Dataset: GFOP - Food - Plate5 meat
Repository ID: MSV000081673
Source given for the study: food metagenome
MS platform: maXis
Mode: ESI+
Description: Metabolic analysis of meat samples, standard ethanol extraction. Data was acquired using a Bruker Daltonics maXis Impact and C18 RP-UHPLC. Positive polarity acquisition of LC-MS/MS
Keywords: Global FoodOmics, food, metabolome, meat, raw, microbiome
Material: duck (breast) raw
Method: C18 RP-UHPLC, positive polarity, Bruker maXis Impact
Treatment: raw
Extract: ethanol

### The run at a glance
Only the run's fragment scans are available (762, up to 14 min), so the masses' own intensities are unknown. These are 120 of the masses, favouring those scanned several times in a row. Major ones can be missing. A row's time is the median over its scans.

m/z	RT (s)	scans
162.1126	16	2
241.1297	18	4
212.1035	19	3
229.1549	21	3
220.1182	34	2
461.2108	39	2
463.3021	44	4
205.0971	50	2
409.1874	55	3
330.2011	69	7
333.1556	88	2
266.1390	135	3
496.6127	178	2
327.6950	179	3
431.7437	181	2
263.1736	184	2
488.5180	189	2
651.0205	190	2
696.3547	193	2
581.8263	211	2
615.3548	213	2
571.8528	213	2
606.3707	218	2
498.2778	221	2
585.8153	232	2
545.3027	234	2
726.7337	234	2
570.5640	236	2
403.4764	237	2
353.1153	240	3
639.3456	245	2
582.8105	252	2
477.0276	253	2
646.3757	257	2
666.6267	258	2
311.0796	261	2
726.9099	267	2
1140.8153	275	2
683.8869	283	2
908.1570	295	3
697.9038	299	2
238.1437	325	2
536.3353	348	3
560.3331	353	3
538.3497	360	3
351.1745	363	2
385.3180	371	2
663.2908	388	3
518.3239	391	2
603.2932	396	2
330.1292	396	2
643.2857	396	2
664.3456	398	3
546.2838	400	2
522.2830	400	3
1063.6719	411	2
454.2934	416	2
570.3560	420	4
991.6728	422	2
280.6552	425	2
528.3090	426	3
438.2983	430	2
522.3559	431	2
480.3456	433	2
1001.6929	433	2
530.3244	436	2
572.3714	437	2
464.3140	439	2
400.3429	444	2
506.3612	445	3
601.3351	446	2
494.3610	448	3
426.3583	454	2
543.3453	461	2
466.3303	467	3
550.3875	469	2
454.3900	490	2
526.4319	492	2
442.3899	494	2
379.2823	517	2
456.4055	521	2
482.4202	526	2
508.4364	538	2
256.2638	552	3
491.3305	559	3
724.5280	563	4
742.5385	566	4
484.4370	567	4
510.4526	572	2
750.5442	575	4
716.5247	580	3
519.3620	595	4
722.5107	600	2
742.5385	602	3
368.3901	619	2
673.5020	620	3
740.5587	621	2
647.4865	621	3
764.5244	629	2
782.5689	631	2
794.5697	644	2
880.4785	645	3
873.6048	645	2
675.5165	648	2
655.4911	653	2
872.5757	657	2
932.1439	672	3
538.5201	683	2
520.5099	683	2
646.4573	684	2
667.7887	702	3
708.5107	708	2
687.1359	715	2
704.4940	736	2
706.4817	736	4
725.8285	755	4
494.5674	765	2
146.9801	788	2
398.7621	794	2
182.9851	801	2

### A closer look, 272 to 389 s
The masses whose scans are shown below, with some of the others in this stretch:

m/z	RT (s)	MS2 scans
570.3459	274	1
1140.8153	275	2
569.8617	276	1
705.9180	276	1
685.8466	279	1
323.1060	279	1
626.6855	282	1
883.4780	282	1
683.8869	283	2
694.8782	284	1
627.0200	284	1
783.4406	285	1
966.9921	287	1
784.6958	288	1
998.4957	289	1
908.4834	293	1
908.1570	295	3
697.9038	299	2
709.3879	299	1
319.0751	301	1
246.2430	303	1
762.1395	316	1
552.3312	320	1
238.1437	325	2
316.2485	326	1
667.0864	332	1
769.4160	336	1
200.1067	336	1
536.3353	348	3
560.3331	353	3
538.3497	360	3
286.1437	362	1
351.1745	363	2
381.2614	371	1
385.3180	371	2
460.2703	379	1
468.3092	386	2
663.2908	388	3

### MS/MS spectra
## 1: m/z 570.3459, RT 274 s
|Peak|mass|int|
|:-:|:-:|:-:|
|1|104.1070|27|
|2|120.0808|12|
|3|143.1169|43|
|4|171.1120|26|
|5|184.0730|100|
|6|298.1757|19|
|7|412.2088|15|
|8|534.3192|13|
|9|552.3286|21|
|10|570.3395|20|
Small ions: 120.0808 C8H10N+, 104.1070 C5H14NO+.

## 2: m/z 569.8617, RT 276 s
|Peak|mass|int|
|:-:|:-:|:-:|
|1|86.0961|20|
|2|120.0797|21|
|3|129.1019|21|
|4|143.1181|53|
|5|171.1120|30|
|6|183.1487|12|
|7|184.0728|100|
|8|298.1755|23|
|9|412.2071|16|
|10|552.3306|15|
Small ions: 143.1181 C7H15N2O+, 129.1019 C6H13N2O+, 86.0961 C5H12N+.

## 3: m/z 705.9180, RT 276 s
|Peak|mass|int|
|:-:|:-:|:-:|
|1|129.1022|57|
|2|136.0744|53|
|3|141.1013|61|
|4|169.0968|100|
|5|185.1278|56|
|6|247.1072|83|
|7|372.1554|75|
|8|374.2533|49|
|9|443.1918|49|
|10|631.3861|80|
Small ions: 169.0968 C8H13N2O2+, 129.1022 C6H13N2O+.

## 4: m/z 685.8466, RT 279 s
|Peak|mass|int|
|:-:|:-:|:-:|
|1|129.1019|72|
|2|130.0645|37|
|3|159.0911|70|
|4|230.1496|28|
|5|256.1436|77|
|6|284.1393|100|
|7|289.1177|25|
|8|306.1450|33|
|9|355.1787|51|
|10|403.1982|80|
Small ions: 159.0911 C10H11N2+, 130.0645 C9H8N+, 129.1019 C6H13N2O+.

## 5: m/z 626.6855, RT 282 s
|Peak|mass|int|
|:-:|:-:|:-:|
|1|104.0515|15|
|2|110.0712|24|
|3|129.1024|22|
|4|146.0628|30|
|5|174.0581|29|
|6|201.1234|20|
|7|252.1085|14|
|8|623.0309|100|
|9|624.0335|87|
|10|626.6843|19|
Small ions: 129.1024 C6H13N2O+, 110.0712 C5H8N3+.

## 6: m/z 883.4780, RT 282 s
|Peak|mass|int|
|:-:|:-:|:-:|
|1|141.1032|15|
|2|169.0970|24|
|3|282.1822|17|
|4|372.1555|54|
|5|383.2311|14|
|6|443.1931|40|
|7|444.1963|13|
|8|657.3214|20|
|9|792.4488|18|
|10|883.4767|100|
Small ions: 169.0970 C8H13N2O2+.

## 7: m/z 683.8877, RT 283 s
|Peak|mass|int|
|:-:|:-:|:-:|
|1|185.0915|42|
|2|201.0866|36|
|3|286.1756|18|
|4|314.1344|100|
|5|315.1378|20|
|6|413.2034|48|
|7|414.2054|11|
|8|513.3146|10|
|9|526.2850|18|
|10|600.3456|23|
Not annotated.

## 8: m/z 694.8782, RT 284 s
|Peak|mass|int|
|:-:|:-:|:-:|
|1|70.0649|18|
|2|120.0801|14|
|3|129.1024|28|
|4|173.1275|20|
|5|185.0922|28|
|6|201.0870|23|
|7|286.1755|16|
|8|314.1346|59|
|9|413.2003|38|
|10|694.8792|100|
Small ions: 129.1024 C6H13N2O+, 70.0649 C4H8N+.

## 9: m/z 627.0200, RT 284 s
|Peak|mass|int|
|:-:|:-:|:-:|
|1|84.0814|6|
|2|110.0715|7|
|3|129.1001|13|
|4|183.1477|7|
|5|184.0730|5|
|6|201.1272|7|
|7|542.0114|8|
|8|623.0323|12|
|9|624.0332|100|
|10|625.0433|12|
Small ions: 110.0715 C5H8N3+, 84.0814 C5H10N+.

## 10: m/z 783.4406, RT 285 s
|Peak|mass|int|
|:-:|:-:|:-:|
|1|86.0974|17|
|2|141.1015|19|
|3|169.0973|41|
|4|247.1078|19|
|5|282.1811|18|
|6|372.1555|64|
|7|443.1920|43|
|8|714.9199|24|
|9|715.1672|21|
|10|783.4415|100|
Small ions: 169.0973 C8H13N2O2+.

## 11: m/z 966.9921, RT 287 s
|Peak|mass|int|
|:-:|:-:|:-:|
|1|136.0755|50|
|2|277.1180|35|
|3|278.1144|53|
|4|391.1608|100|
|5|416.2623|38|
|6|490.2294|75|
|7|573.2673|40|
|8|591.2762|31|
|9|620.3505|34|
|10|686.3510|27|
Small ions: 136.0755 C8H10NO+.

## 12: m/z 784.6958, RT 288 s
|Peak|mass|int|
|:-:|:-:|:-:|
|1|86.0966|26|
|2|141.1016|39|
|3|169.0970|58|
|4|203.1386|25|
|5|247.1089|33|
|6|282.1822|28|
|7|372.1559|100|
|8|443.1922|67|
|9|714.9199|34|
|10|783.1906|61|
Small ions: 169.0970 C8H13N2O2+, 86.0966 C5H12N+.

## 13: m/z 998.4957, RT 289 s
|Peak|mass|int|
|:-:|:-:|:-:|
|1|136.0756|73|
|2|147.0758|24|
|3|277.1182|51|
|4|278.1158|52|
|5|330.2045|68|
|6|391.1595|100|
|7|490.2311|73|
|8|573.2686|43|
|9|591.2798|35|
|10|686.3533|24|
Small ions: 147.0758 C5H11N2O3+, 136.0756 C8H10NO+.

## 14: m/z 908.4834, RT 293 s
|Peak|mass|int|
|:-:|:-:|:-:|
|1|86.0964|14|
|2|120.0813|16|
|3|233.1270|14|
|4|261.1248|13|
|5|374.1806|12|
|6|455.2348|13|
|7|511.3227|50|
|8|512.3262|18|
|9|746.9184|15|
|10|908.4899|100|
Small ions: 120.0813 C8H10N+, 86.0964 C5H12N+.

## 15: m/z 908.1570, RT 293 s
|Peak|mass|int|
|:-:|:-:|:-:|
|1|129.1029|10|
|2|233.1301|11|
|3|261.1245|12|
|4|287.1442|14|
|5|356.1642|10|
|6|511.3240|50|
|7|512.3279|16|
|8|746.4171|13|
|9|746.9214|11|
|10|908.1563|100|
Unknown.

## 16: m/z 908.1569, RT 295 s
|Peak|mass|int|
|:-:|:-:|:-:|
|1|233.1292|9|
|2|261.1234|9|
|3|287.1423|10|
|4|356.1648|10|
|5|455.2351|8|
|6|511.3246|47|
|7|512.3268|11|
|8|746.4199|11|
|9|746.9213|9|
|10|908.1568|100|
No annotation.

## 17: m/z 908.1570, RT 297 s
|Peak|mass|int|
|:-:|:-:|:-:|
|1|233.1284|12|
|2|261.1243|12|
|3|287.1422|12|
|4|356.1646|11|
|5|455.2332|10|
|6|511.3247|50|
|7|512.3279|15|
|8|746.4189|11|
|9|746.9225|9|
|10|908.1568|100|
No confident match or formula.

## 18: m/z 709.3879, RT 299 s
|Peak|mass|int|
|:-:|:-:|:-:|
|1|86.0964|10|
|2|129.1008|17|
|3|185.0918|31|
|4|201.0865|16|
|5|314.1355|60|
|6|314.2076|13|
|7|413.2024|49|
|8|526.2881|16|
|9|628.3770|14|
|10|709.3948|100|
Small ions: 86.0964 C5H12N+.

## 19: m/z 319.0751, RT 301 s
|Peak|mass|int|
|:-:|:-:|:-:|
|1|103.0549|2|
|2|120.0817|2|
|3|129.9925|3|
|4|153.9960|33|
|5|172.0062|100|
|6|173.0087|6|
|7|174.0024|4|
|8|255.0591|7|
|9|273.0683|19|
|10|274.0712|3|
Likely formula C15H14N2O4S ([M+H]+, ion C15H15N2O4S+). (p = 0.94). Class: Carboxylic acids and derivatives.
Annotated peaks: 153.9960 = C6H4NO2S+; 172.0062 = C6H6NO3S+; 255.0591 = C14H11N2OS+ (CH2O2 + H2O lost); 273.0683 = C14H13N2O2S+ (CH2O2 lost)
Chance of each structure for C15H14N2O4S [M+H]+: CC(=O)c1nc(C(=O)NC(Cc2ccccc2)C(=O)O)cs1 (in silico) (0.21); none of these (0.79)

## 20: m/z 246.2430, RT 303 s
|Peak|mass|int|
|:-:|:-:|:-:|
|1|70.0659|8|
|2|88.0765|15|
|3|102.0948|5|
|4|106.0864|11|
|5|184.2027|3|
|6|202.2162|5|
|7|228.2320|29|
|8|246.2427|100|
Ion formula C14H32NO2+; adduct and structure open. (p = 1.00).
Annotated peaks: 202.2162 = C12H28NO+ (C2H4O lost); 228.2320 = C14H30NO+ (H2O lost); 246.2427 = C14H32NO2+ precursor

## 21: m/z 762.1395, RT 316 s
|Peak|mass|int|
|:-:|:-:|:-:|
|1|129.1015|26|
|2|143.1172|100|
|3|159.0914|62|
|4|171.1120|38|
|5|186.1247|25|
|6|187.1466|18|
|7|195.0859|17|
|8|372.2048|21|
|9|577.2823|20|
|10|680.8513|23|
Small ions: 159.0914 C10H11N2+.

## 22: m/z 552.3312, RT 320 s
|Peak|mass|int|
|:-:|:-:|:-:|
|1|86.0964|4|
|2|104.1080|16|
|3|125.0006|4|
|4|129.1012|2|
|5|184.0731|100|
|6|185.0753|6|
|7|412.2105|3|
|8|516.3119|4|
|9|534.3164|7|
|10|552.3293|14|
A weak lead: LPC 18:2;O2, C26H50NO9P, [M+H]+. (p = 0.89).
Annotated peaks: 86.0964 = C5H12N+; 104.1080 = C5H14NO+; 184.0731 = C5H15NO4P+; 552.3293 = C26H51NO9P+ precursor

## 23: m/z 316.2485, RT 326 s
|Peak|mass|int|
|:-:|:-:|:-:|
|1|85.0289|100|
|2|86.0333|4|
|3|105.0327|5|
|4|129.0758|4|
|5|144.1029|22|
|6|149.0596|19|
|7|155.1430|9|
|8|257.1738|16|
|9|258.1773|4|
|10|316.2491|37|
acylcarnitine; CAR 10:0; C17H33NO4; [M+H]+.
Annotated peaks: 85.0289 = C4H5O2+; 105.0327 = C7H5O+; 149.0596 = C9H9O2+; 155.1430 = C10H19O+; 257.1738 = C14H25O4+ (C3H9N lost); 316.2491 = C17H34NO4+ precursor

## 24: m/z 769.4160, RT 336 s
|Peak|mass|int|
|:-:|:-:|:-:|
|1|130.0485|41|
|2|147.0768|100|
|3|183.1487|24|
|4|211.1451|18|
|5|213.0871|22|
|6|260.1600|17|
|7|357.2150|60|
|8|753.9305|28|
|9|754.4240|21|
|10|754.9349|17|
Small ions: 147.0768 C5H11N2O3+.

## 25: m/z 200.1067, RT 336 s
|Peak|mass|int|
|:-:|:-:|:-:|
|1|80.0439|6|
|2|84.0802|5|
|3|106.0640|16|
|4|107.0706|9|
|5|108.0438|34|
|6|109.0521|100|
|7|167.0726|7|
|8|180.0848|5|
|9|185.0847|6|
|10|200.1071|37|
Likely formula C13H13NO ([M+H]+, ion C13H14NO+). (p = 0.99). Class: Benzene and substituted derivatives.
Annotated peaks: 84.0802 = C5H10N+; 108.0438 = C6H6NO+ (C7H8 lost); 109.0521 = C6H7NO+•; 200.1071 = C13H14NO+ precursor

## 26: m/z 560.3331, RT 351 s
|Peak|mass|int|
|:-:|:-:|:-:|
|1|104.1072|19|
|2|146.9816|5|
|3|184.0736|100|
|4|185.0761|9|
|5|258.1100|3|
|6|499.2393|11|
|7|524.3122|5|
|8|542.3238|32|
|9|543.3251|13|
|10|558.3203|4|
Probably LPC 20:4;O, C28H50NO8P, as [M+H]+. (p = 0.79).
Annotated peaks: 104.1072 = C5H14NO+; 184.0736 = C5H15NO4P+; 524.3122 = C28H47NO6P+ (2 H2O lost); 542.3238 = C28H49NO7P+ (H2O lost)

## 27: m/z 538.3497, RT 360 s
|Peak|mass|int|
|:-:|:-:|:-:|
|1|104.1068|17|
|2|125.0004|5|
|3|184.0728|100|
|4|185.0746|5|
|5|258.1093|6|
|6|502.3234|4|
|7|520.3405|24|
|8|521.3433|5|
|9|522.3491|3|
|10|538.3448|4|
Likely formula C26H52NO8P ([M+H]+, ion C26H53NO8P+). (p = 0.96). Class: Glycerophospholipids.
Annotated peaks: 104.1068 = C5H14NO+; 125.0004 = C2H6O4P+; 184.0728 = C5H15NO4P+; 258.1093 = C8H21NO6P+; 520.3405 = C26H51NO7P+ (H2O lost); 538.3448 = C26H53NO8P+ precursor

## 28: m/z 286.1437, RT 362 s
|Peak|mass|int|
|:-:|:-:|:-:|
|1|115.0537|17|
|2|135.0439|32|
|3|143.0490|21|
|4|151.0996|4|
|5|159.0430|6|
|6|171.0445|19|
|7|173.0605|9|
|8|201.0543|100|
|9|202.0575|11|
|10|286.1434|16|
Level 2: Piperine | C17H19NO3 | [M+H]+ | O=C(C=CC=Cc1ccc2c(c1)OCO2)N1CCCCC1. (Alkaloids and derivatives).
Annotated peaks: 115.0537 = C9H7+; 135.0439 = C8H7O2+; 143.0490 = C10H7O+; 171.0445 = C11H7O2+; 173.0605 = C11H9O2+; 201.0543 = C12H9O3+ (C5H11N lost); 286.1434 = C17H20NO3+ precursor

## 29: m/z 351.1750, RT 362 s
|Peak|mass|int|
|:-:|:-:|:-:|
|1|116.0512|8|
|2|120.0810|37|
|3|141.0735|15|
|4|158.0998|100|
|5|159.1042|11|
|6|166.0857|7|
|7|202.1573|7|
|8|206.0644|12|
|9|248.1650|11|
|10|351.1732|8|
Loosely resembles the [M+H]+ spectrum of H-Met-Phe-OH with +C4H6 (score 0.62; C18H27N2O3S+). Formula candidates: C18H27N2O3S+, score 0.20. Small ions: 120.0810 C8H10N+.

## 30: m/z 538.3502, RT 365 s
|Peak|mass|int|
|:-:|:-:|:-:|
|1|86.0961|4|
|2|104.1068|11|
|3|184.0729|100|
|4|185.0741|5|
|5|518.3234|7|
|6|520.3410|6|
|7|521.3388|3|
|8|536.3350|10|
Likely formula C26H52NO8P ([M+H]+, ion C26H53NO8P+). (p = 0.98). Class: Glycerophospholipids.
Annotated peaks: 86.0961 = C5H12N+; 104.1068 = C5H14NO+; 184.0729 = C5H15NO4P+; 520.3410 = C26H51NO7P+ (H2O lost)

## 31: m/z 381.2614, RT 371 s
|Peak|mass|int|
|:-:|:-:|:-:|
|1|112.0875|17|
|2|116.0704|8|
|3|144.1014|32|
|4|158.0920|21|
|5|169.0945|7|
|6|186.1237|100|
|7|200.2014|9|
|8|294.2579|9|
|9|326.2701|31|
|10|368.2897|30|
Small ions: 158.0920 C6H12N3O2+, 116.0704 C5H10NO2+.

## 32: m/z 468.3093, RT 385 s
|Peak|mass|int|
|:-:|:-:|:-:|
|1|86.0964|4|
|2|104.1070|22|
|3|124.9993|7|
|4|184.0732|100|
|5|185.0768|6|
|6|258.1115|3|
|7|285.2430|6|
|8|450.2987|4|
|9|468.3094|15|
LPC 14:0, C22H46NO7P, [M+H]+; lysophosphatidylcholine by its class-specific fragments.
Annotated peaks: 86.0964 = C5H12N+; 104.1070 = C5H14NO+; 124.9993 = C2H6O4P+; 184.0732 = C5H15NO4P+; 285.2430 = C17H33O3+; 450.2987 = C22H45NO6P+ (H2O lost); 468.3094 = C22H47NO7P+ precursor

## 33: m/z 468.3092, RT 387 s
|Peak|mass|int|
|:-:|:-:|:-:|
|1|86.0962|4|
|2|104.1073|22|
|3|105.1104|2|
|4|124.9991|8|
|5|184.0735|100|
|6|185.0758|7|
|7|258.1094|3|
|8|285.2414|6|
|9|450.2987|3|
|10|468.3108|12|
Fragments are those of a lysophosphatidylcholine. Mass fits LPC 14:0, C22H46NO7P, as [M+H]+. Branching and the place of the chain on the backbone are not determined.
Annotated peaks: 86.0962 = C5H12N+; 104.1073 = C5H14NO+; 124.9991 = C2H6O4P+; 184.0735 = C5H15NO4P+; 285.2414 = C17H33O3+; 468.3108 = C22H47NO7P+ precursor

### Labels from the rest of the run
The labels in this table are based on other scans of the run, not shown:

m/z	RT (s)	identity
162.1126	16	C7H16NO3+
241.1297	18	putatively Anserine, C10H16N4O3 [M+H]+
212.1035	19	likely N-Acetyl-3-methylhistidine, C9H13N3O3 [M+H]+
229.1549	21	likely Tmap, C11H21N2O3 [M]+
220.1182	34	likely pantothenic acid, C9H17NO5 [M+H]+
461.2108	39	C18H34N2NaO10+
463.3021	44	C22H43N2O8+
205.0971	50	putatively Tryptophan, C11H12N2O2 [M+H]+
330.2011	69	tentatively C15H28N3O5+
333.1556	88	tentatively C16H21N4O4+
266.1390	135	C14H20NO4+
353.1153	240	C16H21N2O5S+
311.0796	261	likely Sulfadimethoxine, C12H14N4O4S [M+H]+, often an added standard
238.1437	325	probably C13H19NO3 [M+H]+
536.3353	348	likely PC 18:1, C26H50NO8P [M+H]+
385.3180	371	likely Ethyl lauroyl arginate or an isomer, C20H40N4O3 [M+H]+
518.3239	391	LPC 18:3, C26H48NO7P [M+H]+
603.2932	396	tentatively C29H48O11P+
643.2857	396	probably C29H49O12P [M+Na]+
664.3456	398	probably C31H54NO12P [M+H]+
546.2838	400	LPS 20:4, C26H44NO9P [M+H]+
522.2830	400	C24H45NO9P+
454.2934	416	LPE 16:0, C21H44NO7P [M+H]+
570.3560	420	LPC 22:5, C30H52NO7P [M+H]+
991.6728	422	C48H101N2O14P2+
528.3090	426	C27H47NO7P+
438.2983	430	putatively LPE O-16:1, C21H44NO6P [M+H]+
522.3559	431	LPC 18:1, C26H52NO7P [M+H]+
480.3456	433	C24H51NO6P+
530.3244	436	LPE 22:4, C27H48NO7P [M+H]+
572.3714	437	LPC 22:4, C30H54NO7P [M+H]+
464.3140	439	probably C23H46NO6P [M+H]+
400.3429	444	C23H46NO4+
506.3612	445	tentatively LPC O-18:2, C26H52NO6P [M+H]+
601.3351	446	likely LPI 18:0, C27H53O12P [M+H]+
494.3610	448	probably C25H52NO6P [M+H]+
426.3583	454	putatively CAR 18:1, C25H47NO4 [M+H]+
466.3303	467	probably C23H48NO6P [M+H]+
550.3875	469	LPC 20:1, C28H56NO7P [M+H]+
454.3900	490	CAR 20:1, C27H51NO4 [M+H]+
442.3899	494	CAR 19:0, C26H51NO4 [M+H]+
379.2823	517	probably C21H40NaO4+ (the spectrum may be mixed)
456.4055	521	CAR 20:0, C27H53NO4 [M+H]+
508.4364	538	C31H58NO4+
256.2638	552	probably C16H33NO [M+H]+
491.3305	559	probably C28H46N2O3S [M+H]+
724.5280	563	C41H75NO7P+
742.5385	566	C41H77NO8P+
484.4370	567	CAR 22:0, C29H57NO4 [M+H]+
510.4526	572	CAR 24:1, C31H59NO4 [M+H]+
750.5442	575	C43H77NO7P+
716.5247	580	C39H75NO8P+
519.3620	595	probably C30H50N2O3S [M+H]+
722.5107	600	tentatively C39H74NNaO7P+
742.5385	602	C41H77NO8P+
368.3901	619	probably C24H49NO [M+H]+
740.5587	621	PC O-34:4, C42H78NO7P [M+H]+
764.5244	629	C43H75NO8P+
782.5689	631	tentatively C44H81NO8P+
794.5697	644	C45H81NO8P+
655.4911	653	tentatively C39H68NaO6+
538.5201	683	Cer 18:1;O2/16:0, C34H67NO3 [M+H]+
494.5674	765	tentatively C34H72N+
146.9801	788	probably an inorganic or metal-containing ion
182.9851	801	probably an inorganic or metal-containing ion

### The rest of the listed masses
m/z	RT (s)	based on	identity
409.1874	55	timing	probably [2M+H]+ of the molecule that gives 205.0971 (putatively Tryptophan)
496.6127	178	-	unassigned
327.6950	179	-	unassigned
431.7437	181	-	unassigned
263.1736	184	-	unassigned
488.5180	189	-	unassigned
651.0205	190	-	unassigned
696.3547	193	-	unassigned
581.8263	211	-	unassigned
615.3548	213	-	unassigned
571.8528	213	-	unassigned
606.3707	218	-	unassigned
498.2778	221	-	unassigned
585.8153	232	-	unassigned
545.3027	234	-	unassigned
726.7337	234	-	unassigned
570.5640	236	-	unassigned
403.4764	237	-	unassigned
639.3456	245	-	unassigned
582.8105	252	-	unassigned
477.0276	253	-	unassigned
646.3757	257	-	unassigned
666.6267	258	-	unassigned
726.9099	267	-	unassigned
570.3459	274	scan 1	unassigned
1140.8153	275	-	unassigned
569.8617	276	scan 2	unassigned
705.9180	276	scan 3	unassigned
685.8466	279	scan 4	unassigned
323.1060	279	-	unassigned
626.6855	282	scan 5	unassigned
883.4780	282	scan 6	unassigned
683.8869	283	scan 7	unassigned
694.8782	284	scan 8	unassigned
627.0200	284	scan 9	unassigned
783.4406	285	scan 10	unassigned
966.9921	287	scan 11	unassigned
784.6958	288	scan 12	unassigned
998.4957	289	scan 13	unassigned
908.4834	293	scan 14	unassigned
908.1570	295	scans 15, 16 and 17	unassigned
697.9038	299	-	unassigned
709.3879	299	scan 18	unassigned
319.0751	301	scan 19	probably C15H14N2O4S [M+H]+
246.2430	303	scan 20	C14H32NO2+
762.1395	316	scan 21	unassigned
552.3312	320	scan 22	tentatively LPC 18:2;O2, C26H50NO9P [M+H]+
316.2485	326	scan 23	CAR 10:0, C17H33NO4 [M+H]+
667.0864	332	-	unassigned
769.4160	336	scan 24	unassigned
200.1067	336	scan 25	probably C13H13NO [M+H]+
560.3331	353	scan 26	likely LPC 20:4;O, C28H50NO8P [M+H]+
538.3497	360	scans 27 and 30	probably C26H52NO8P [M+H]+
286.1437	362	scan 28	putatively Piperine, C17H19NO3 [M+H]+
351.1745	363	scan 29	unassigned
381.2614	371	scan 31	unassigned
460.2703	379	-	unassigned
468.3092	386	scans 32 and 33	LPC 14:0, C22H46NO7P [M+H]+
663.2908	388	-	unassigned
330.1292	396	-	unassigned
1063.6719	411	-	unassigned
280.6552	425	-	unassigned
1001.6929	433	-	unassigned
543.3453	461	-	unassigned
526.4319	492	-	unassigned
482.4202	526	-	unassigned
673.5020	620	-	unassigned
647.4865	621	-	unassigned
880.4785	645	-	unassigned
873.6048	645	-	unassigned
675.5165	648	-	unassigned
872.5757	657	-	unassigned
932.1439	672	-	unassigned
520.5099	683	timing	probably [M+H-H2O]+ of the molecule that gives 538.5201 (Cer 18:1;O2/16:0)
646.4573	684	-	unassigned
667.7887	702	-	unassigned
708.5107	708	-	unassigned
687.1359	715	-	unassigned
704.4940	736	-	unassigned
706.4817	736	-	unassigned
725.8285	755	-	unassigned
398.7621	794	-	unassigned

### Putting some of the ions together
- At 50 s, 2 masses probably come from one molecule, putatively Tryptophan (C11H12N2O2): 205.0971 [M+H]+ and 409.1874 [2M+H]+.
- At 683 s, 2 masses probably come from one molecule, Cer 18:1;O2/16:0 (C34H67NO3): 538.5201 [M+H]+ and 520.5099 [M+H-H2O]+.